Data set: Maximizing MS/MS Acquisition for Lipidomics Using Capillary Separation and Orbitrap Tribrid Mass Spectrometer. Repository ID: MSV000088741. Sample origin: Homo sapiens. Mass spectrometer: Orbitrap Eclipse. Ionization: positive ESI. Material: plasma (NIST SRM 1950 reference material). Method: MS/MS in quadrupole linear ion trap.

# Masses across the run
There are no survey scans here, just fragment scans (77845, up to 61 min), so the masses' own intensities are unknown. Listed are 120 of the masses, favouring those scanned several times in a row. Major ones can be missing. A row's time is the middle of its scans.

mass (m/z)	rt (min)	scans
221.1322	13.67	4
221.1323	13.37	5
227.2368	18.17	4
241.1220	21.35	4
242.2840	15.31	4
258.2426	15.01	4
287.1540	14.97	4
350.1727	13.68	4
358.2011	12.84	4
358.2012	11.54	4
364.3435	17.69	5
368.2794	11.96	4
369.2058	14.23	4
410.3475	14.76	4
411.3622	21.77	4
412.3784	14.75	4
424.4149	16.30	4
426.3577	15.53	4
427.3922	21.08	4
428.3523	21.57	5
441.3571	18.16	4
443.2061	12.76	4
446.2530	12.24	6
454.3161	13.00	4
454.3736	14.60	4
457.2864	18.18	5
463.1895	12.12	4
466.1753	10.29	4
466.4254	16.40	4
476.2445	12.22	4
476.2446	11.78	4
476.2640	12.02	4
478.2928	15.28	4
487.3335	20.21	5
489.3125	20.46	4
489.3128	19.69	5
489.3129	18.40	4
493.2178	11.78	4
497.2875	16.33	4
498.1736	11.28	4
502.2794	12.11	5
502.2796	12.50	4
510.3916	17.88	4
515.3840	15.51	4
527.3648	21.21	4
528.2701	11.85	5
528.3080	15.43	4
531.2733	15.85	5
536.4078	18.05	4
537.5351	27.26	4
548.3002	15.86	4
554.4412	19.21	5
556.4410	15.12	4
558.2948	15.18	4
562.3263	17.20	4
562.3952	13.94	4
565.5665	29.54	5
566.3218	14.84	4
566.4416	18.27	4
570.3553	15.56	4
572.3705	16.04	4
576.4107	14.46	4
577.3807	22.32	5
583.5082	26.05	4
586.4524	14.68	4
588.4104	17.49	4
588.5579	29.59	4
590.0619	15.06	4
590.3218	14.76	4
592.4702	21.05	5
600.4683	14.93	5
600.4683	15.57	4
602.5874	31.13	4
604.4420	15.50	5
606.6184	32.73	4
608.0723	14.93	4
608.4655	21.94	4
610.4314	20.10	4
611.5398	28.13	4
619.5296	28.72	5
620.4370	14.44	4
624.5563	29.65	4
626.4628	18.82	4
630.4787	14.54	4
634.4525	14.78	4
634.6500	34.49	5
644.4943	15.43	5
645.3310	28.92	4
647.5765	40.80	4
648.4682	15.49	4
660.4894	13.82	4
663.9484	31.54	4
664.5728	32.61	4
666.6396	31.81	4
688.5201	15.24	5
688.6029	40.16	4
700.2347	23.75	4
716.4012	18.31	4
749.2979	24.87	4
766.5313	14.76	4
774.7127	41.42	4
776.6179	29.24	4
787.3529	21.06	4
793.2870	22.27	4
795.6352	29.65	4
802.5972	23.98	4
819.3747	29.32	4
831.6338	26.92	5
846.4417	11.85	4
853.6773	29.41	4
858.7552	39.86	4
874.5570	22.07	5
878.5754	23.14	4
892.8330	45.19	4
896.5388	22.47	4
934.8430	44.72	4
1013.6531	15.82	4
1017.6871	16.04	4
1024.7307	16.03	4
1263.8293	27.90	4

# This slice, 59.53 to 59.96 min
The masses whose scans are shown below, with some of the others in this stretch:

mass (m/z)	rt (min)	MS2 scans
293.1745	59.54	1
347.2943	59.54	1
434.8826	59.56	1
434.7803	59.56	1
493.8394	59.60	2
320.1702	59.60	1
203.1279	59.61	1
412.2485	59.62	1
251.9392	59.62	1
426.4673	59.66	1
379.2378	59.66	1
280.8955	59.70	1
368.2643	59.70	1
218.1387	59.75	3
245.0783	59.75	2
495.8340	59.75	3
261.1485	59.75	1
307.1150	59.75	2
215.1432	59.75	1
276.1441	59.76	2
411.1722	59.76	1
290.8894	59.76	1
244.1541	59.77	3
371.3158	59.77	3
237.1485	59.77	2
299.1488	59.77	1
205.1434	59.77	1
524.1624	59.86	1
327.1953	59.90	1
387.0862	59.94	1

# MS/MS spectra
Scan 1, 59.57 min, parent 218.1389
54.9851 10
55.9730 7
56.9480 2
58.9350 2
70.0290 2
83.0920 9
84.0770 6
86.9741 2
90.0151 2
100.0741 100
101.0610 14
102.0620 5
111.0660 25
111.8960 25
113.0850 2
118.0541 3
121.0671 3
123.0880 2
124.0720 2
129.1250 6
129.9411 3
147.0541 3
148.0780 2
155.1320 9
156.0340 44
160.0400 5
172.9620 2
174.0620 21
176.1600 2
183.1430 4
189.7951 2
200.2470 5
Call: Ion formula probably C10H20NO4+.

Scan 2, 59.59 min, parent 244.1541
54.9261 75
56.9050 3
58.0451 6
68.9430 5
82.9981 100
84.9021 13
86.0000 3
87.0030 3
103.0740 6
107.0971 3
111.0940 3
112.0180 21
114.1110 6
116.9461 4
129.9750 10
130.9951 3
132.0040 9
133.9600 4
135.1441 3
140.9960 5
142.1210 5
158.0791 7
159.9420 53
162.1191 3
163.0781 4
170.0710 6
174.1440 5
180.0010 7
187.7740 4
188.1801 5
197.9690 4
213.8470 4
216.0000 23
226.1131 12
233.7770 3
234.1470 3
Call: Composition C12H22NO4+; not identified further. This scan alone may not settle the call. Much of the strong signal is not assigned to this ion.

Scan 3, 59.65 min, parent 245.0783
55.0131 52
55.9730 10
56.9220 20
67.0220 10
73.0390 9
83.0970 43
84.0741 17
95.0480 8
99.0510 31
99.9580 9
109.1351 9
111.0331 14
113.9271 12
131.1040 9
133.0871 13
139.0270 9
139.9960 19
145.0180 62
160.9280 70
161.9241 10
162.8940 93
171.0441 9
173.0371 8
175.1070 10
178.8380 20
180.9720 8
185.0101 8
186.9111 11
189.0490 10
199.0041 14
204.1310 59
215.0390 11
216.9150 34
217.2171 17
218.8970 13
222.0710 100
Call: Ion formula probably C12H14NaO4+. Much of the strong signal is not assigned to this ion.

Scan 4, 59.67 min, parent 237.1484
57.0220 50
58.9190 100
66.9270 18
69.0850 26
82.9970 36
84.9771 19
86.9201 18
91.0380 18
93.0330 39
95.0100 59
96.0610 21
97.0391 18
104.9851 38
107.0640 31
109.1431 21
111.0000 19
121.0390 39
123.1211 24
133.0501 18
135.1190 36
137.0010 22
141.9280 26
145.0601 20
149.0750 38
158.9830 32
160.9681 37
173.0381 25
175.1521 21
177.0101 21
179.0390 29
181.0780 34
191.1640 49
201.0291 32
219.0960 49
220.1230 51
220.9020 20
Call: No annotation.

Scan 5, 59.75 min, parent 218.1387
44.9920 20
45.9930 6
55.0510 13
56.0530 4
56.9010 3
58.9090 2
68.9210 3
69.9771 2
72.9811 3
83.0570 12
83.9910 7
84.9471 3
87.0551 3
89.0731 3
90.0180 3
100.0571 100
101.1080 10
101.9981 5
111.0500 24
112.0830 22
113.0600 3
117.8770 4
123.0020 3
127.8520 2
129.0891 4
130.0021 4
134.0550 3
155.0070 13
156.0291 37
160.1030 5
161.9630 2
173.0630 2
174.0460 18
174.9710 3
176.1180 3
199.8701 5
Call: Ion formula probably C10H20NO4+. Much of the strong signal is not assigned to this ion.

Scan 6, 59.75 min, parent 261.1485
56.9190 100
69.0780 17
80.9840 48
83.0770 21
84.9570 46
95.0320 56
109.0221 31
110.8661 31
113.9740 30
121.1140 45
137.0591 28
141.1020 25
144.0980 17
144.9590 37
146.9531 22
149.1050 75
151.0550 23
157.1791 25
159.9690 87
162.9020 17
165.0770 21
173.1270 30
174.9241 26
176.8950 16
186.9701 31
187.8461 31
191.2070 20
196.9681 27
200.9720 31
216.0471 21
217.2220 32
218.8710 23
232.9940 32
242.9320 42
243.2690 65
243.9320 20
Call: Unknown.

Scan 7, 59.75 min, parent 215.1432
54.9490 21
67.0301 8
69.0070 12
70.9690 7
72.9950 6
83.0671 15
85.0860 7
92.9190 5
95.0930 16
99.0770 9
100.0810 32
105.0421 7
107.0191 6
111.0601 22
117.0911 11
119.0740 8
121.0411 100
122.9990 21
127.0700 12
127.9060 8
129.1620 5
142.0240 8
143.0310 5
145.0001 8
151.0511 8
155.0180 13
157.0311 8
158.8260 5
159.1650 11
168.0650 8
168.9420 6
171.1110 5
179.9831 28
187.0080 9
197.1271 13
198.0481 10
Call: Not annotated.

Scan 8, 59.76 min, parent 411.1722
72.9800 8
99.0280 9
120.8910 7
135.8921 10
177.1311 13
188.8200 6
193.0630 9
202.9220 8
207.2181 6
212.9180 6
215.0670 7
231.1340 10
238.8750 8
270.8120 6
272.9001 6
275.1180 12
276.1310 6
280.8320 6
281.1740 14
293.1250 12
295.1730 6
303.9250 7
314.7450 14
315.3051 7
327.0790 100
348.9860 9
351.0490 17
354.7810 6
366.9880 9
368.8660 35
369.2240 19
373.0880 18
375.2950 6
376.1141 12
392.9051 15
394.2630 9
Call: Ion formula probably C24H28O4P+.

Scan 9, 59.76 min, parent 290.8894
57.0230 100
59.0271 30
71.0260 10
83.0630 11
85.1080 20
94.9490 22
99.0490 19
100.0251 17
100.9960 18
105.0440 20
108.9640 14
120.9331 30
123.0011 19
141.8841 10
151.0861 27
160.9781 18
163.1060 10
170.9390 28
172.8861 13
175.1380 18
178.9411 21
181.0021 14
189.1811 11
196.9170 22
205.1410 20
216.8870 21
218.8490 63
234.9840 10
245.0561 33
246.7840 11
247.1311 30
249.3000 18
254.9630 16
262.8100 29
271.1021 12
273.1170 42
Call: No annotation.

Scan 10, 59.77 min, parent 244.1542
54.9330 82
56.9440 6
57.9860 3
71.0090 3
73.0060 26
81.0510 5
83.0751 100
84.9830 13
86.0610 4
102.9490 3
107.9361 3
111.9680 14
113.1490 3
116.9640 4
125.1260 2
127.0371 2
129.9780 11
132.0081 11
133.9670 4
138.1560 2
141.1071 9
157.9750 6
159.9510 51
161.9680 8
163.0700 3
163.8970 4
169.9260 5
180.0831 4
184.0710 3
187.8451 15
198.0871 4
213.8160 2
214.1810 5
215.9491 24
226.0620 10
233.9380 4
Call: Ion formula probably C12H22NO4+. Much of the strong signal is not assigned to this ion.

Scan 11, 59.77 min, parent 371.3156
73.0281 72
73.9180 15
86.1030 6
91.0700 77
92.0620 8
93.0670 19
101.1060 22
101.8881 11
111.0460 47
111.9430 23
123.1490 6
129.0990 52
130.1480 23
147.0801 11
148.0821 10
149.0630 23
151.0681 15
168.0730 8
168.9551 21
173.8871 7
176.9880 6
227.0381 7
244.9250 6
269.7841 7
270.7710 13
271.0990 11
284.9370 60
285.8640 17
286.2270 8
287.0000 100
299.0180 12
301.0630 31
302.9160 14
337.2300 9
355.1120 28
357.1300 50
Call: Ion formula probably C22H43O4+. Much of the strong signal is not assigned to this ion.

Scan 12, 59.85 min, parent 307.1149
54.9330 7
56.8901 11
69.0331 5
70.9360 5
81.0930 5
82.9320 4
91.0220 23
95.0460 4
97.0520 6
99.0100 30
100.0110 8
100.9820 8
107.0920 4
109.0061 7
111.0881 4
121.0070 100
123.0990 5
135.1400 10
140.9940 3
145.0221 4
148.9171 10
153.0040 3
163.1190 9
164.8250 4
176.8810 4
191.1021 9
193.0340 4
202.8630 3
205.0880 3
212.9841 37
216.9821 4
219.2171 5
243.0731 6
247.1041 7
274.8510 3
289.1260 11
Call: Ion formula probably C14H20NaO6+. This ion alone may not settle the call. Much of the strong signal is not assigned to this ion.

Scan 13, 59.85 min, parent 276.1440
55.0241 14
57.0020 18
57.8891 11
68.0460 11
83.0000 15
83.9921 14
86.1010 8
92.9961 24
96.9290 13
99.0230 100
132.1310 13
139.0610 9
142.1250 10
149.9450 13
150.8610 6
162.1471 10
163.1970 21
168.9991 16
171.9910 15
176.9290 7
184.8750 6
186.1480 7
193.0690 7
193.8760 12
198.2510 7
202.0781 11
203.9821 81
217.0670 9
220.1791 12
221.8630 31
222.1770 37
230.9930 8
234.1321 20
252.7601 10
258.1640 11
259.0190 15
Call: Mass differences fit C2H2O to 234.1321.

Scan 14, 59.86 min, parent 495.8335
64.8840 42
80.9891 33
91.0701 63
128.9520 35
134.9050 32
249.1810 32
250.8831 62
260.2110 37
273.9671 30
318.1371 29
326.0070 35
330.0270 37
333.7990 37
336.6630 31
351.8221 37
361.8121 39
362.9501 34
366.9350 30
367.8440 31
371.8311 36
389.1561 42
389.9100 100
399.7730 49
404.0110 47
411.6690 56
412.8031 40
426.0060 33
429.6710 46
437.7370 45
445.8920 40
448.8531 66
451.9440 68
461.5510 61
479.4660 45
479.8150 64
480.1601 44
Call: Likely inorganic or metal-containing ion.

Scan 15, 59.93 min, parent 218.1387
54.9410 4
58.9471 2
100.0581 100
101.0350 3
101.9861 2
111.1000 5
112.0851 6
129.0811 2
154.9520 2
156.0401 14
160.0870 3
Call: Ion formula probably C10H20NO4+. Much of the strong signal is not assigned to this ion.

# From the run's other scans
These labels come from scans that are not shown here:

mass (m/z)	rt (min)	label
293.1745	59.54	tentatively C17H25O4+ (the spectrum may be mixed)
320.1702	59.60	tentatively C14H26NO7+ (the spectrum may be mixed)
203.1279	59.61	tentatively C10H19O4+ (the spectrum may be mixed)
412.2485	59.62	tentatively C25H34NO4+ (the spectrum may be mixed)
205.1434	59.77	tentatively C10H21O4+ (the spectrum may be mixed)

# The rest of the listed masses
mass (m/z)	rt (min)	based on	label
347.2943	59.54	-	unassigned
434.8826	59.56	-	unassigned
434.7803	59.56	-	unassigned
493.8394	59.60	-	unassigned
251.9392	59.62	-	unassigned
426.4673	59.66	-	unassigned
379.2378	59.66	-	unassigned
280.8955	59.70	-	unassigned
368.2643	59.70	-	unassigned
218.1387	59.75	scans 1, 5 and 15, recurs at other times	tentatively C10H20NO4+ (perhaps background, or a peak's tail)
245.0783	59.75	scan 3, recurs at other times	tentatively C12H14NaO4+ (the spectrum may be mixed) (perhaps background, or a peak's tail)
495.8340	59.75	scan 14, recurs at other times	probably an inorganic or metal-containing ion (perhaps background, or a peak's tail)
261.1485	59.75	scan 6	unassigned
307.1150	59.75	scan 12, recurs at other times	tentatively C14H20NaO6+ (the spectrum may be mixed) (perhaps background, or a peak's tail)
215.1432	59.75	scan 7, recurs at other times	unassigned (perhaps background, or a peak's tail)
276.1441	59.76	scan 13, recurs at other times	unassigned (perhaps background, or a peak's tail)
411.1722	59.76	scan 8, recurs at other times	tentatively C24H28O4P+ (perhaps background, or a peak's tail)
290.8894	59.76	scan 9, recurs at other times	unassigned (perhaps background, or a peak's tail)
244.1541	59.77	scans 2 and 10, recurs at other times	probably C12H22NO4+ (the spectrum may be mixed) (perhaps background, or a peak's tail)
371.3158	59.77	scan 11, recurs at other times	tentatively C22H43O4+ (the spectrum may be mixed) (perhaps background, or a peak's tail)
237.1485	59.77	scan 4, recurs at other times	unassigned (perhaps background, or a peak's tail)
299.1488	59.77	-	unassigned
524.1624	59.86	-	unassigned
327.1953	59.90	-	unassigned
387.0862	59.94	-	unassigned